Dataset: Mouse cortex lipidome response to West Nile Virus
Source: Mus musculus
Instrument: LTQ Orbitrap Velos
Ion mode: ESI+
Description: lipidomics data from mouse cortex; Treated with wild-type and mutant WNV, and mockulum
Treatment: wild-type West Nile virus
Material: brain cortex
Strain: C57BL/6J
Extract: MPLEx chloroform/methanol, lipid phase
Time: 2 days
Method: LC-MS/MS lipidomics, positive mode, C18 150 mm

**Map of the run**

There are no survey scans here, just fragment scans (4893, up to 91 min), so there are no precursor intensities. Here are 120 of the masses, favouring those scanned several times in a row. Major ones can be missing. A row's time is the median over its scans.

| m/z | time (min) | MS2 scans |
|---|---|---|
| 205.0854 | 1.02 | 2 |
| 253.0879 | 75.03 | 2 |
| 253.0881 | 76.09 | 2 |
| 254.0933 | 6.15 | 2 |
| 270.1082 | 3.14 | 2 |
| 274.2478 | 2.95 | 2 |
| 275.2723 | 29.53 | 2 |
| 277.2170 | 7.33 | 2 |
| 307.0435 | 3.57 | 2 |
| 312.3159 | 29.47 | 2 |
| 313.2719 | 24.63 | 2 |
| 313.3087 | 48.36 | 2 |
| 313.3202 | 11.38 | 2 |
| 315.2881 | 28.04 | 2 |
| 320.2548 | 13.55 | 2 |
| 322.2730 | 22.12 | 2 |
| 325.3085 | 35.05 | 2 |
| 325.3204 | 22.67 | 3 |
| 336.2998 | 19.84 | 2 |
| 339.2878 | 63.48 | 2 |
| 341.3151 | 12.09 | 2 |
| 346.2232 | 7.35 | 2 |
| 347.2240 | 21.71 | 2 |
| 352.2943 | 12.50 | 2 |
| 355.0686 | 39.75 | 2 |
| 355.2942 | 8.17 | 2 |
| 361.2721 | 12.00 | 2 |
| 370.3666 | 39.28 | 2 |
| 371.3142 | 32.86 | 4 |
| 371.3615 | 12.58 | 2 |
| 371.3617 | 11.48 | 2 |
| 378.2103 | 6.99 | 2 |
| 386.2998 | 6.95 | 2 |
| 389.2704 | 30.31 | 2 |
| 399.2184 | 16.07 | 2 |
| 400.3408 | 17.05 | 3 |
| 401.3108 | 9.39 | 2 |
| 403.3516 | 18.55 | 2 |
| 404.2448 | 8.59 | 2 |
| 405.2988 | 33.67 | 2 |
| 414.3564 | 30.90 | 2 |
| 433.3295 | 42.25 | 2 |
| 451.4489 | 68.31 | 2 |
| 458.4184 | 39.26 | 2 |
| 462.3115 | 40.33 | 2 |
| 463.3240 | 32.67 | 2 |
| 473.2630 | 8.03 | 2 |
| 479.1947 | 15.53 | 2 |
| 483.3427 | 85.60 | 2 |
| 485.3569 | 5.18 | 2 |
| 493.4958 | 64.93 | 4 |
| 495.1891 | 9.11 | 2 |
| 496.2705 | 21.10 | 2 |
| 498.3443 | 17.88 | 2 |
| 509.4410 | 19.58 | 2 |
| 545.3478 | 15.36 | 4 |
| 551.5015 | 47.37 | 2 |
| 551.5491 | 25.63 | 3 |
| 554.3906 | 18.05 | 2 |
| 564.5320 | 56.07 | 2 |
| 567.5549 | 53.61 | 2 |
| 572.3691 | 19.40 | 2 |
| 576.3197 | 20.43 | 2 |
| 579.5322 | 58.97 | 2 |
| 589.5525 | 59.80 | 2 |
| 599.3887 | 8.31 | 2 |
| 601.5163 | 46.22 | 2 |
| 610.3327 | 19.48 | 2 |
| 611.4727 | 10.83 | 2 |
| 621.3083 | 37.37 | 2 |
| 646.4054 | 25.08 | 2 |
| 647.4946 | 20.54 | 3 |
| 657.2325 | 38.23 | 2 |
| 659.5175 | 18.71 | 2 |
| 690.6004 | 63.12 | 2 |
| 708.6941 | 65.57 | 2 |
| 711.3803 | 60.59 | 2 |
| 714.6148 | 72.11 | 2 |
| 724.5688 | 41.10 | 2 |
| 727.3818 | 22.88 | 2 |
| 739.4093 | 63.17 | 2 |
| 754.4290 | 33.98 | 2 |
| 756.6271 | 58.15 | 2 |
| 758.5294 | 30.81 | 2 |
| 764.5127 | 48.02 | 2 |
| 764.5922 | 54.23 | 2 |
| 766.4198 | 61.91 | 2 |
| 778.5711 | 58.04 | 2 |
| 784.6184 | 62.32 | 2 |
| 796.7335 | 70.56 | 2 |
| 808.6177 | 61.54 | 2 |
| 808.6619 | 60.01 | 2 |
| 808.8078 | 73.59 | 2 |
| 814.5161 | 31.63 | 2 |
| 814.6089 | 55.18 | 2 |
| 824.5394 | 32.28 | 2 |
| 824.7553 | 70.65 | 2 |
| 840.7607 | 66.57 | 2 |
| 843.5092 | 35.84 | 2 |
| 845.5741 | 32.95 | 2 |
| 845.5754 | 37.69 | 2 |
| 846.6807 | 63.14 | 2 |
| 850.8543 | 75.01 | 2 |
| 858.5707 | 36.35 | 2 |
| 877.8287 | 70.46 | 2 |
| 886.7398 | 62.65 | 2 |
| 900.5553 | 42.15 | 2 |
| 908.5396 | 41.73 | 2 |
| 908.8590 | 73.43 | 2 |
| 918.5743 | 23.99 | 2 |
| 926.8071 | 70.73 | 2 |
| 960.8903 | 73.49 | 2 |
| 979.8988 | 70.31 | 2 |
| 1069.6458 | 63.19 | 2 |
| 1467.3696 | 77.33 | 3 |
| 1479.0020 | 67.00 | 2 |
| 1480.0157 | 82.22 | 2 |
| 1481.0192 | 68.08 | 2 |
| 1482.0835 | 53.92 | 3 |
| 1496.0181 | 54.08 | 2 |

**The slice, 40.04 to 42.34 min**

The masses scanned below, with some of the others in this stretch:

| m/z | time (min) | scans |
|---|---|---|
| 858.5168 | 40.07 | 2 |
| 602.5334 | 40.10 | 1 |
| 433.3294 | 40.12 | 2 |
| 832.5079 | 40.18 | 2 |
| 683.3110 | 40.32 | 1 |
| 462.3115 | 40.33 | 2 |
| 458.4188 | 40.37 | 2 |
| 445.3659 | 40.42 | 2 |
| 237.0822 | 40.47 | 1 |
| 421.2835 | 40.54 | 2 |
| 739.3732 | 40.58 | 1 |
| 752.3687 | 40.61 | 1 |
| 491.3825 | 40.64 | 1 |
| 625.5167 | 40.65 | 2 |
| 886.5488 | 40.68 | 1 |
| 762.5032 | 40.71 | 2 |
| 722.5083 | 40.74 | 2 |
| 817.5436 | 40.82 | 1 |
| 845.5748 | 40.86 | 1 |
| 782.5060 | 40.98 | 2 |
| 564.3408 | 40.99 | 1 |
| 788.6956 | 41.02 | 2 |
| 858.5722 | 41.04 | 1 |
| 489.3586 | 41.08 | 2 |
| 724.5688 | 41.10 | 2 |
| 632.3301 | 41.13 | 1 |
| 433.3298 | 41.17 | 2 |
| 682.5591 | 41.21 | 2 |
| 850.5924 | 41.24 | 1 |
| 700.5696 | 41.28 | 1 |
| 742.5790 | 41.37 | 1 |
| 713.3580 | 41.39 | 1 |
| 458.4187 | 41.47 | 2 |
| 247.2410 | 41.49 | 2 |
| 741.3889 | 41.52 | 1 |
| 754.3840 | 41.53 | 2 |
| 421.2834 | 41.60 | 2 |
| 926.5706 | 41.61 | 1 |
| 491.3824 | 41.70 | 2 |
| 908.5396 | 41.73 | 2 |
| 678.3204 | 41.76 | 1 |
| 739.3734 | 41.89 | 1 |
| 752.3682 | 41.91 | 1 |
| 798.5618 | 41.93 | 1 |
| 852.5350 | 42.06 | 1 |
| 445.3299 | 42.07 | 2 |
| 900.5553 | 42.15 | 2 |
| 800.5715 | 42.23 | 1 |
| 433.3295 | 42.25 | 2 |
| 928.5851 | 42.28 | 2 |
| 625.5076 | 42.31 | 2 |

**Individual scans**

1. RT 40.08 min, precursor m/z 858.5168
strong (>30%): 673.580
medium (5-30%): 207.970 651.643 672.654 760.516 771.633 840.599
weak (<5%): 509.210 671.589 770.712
Composition C46H78NNaO10P+; not identified further. This scan alone may not settle the call.

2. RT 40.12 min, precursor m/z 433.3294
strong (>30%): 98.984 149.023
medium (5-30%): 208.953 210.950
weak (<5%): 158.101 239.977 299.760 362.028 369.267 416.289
Ion formula probably C27H45O4+. Some main peaks are unassigned, so the spectrum may be mixed.

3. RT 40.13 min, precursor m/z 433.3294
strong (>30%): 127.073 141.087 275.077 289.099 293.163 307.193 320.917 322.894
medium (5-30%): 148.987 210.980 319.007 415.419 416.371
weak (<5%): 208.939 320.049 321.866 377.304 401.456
Ion formula probably C27H45O4+. Another ion of the same compound would help confirm this. Some main peaks are unassigned, so the spectrum may be mixed.

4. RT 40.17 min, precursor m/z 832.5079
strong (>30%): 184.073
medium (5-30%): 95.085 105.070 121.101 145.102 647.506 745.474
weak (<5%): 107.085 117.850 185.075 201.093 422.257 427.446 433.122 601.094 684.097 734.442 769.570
Likely formula C46H74NO10P ([M+H]+, ion C46H75NO10P+). Class: Glycerophospholipids.
Peak assignments:
95.085: C7H11+
105.070: C8H9+
107.085: C8H11+
121.101: C9H13+
184.073: C5H15NO4P+

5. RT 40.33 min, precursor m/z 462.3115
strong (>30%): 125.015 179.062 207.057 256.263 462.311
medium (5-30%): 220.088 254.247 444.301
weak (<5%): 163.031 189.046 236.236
Losses from the precursor: H2O to 444.301. Formula candidates: C27H45NO3P+, score 0.84; C28H45ClNO2+, score 0.16. If right, neutral C27H44NO3P, [M+H]+.

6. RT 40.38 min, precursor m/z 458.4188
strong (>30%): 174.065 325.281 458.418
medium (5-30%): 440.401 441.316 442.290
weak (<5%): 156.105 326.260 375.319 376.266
Composition C27H56NO4+; not identified further. This scan alone may not settle the call. Some main peaks are unassigned, so the spectrum may be mixed.

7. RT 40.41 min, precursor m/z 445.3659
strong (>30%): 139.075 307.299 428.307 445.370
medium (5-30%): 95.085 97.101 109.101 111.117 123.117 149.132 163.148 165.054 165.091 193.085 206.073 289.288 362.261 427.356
Losses from the precursor: H2O to 427.356. Fragments with one fitting formula: 163.148 C12H19+, 149.132 C11H17+, 123.117 C9H15+, 111.117 C8H15+, 109.101 C8H13+, 97.101 C7H13+, 95.085 C7H11+.

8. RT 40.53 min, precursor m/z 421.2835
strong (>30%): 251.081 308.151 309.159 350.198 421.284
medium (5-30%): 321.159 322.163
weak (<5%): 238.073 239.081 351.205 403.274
Likely formula C27H36N2O2 ([M+H]+, ion C27H37N2O2+). Class: Anthracenes.
Peak assignments:
251.081: C15H11N2O2+
308.151: C19H20N2O2+•
309.159: C19H21N2O2+
321.159: C20H21N2O2+
350.198: C22H26N2O2+•
351.205: C22H27N2O2+ (loss of C5H10)
403.274: C27H35N2O+ (loss of H2O)
421.284: C27H37N2O2+ precursor
Ranked candidates for C27H36N2O2 [M+H]+:
CCCCCCCCNc1ccc(NCCCCC)c2c1C(=O)c1ccccc1C2=O (in silico), p=0.14
1-(2-ethylhexylamino)-4-(pentylamino)anthracene-9,10-dione, CCCCCNc1ccc(NCC(CC)CCCC)c2c1C(=O)c1ccccc1C2=O, p=0.06
CCCCC(CC)CNc1ccc(NCCC(C)C)c2c1C(=O)c1ccccc1C2=O, p=0.04
something else, p=0.76

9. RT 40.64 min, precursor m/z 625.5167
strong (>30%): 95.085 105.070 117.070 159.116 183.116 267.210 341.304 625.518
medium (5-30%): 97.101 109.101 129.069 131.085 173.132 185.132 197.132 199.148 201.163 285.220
Likely formula C41H70O5 ([M+H-H2O]+, ion C41H69O4+). Class: Glycerolipids.
Peak assignments:
95.085: C7H11+
97.101: C7H13+
105.070: C8H9+
109.101: C8H13+
117.070: C9H9+
129.069: C10H9+
131.085: C10H11+
159.116: C12H15+
173.132: C13H17+
183.116: C14H15+
185.132: C14H17+
197.132: C15H17+
199.148: C15H19+
201.163: C15H21+
267.210: C20H27+
285.220: C20H29O+
341.304: C21H41O3+
625.518: C41H69O4+ precursor

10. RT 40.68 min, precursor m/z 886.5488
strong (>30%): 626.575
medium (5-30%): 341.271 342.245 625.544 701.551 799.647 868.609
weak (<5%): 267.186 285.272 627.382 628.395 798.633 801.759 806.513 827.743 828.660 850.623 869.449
Ion formula probably C47H82O13P+. The selected precursor is its M+1 isotope peak.

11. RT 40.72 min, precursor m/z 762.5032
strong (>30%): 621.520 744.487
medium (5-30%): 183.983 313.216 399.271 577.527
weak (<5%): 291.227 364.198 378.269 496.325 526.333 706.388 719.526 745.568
Composition C43H73NO8P+; not identified further. This scan alone may not settle the call.

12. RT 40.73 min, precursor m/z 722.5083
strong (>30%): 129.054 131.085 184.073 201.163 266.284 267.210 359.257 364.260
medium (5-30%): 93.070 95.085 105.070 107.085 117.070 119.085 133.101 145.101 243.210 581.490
Composition C41H73NO7P+; not identified further. Class: Glycerophospholipids.
Peak assignments:
93.070: C7H9+
95.085: C7H11+
105.070: C8H9+
107.085: C8H11+
117.070: C9H9+
119.085: C9H11+
129.054: C6H9O3+
131.085: C10H11+
133.101: C10H13+
145.101: C11H13+
184.073: C5H15NO4P+
201.163: C15H21+
243.210: C18H27+
266.284: C18H36N+
267.210: C20H27+
359.257: C23H35O3+
364.260: C18H39NO4P+

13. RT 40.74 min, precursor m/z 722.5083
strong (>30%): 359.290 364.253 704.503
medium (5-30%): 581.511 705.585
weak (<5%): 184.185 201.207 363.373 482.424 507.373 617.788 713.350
Ion formula probably C41H73NO7P+. Class: Glycerophospholipids.
Peak assignments:
704.503: C41H71NO6P+ (loss of H2O)

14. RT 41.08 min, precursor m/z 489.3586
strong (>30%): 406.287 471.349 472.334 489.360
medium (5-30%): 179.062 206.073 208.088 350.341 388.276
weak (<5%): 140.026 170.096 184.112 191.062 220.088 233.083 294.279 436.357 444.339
Losses from the precursor: NH3 to 472.334, H2O to 471.349. Formula candidates: C30H50ClN2O+, score 0.27.

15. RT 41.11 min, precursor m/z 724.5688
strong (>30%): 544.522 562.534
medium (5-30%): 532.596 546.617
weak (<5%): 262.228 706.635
A weak lead: HexCer 36:3;O2, C42H77NO8, [M+H]+. This scan alone may not settle the call.
Peak assignments:
544.522: C37H68O2+•
562.534: C40H68N+

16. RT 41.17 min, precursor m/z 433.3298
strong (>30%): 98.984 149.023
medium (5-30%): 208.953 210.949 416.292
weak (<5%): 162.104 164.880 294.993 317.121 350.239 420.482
Ion formula probably C27H45O4+.
Peak assignments:
149.023: C8H5O3+
Ranked candidates for C27H44O4 [M+H]+:
2-O-decyl 1-O-nonyl benzene-1,2-dicarboxylate, CCCCCCCCCCOC(=O)c1ccccc1C(=O)OCCCCCCCCC, p=0.16
something else, p=0.84

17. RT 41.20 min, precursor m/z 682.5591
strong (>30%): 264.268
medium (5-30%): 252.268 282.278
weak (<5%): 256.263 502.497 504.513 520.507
Probably HexCer 34:1;O2, C40H77NO8, as [M+H-H2O]+.
Peak assignments:
252.268: C17H34N+
264.268: C18H34N+
282.278: C18H36NO+
520.507: C34H66NO2+

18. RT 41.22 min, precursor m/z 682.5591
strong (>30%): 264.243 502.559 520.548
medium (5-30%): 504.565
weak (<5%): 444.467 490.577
Composition C40H76NO7+; not identified further. This scan alone may not settle the call.

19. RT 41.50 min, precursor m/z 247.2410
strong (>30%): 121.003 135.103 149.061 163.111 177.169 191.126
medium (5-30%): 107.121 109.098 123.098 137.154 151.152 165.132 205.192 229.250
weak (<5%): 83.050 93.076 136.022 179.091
Composition C18H31+; not identified further. This scan alone may not settle the call. Some main peaks are unassigned, so the spectrum may be mixed.

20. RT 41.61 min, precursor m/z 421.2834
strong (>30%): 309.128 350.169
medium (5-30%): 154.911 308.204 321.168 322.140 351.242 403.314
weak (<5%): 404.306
Composition C27H37N2O2+; not identified further. This scan alone may not settle the call.

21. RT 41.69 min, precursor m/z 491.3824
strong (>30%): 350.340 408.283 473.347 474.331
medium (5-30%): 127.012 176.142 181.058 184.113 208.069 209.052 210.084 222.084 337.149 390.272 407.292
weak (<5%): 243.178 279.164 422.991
Ion formula probably C29H51N2O4+. This scan alone may not settle the call. Some main peaks are unassigned, so the spectrum may be mixed.

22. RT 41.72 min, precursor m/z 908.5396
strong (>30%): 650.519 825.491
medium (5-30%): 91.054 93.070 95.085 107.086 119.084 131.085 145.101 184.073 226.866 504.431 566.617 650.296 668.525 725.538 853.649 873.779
Fragments with one fitting formula: 145.101 C11H13+, 131.085 C10H11+, 107.086 C8H11+, 95.085 C7H11+, 93.070 C7H9+, 91.054 C7H7+.

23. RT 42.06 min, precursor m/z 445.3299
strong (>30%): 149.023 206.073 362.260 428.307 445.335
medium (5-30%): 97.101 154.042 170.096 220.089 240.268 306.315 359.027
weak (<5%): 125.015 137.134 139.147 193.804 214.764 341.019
Fragments with one fitting formula: 170.096 C12H12N+, 97.101 C7H13+.

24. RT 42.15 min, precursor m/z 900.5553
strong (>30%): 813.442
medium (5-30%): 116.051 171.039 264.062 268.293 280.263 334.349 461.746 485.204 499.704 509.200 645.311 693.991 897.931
Ion formula probably C47H83NO13P+. Another ion of the same compound would help confirm this.

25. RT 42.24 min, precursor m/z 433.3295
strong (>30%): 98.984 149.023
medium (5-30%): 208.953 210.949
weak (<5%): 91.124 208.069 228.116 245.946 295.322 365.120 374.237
Ion formula probably C27H45O4+. Some main peaks are unassigned, so the spectrum may be mixed.

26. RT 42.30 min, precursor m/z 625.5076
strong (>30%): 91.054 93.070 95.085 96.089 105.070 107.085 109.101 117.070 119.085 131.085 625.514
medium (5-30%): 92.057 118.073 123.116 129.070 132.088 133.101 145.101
Fragments with one fitting formula: 145.101 C11H13+, 133.101 C10H13+, 131.085 C10H11+, 129.070 C10H9+, 123.116 C9H15+, 119.085 C9H11+, 117.070 C9H9+, 109.101 C8H13+, 107.085 C8H11+, 105.070 C8H9+, 95.085 C7H11+, 93.070 C7H9+, 91.054 C7H7+.

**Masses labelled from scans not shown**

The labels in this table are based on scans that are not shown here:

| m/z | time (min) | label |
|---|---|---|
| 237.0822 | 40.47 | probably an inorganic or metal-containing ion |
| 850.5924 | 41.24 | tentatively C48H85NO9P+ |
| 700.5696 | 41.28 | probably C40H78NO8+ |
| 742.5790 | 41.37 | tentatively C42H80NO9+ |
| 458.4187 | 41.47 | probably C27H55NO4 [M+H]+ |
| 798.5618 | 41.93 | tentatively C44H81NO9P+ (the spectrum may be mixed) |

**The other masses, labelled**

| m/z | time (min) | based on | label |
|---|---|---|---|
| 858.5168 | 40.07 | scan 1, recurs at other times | probably C46H78NNaO10P+ (perhaps background, or a peak's tail) |
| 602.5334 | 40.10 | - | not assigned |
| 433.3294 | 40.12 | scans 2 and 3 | tentatively C27H45O4+ (the spectrum may be mixed) |
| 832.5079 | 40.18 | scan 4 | probably C46H74NO10P [M+H]+ |
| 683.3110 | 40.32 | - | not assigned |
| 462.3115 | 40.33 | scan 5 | not assigned |
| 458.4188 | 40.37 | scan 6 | probably C27H56NO4+ (the spectrum may be mixed) |
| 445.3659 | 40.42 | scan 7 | not assigned |
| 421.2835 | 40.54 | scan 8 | probably C27H36N2O2 [M+H]+ |
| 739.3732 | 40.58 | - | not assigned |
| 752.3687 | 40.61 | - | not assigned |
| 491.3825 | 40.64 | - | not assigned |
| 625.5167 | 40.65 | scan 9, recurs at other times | probably C41H70O5 [M+H-H2O]+ (perhaps background, or a peak's tail) |
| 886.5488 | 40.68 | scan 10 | perhaps an isotope peak of C47H82O13P+ |
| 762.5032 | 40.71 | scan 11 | probably C43H73NO8P+ |
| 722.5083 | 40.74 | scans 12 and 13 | C41H73NO7P+ |
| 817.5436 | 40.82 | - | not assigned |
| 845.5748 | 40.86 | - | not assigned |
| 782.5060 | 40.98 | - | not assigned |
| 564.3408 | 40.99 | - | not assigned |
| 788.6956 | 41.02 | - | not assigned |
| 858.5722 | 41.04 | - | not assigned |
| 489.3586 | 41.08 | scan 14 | not assigned |
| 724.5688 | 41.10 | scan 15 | tentatively HexCer 36:3;O2, C42H77NO8 [M+H]+ |
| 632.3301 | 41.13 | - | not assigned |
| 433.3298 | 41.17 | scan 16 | tentatively C27H45O4+ |
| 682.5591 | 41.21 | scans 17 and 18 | likely HexCer 34:1;O2, C40H77NO8 [M+H-H2O]+ |
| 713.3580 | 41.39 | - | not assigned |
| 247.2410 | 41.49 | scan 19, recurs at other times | probably C18H31+ (the spectrum may be mixed) (perhaps background, or a peak's tail) |
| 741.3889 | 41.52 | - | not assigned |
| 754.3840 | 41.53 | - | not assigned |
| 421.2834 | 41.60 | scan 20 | probably C27H37N2O2+ |
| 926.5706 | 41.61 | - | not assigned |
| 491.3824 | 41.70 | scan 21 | tentatively C29H51N2O4+ (the spectrum may be mixed) |
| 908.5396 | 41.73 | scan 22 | not assigned |
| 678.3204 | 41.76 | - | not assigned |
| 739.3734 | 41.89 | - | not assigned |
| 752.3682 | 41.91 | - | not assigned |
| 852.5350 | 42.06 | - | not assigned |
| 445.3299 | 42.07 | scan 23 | not assigned |
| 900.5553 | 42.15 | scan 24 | tentatively C47H83NO13P+ |
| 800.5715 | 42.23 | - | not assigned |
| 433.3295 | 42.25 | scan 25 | tentatively C27H45O4+ (the spectrum may be mixed) |
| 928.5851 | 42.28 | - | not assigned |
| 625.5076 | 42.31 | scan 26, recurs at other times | not assigned (perhaps background, or a peak's tail) |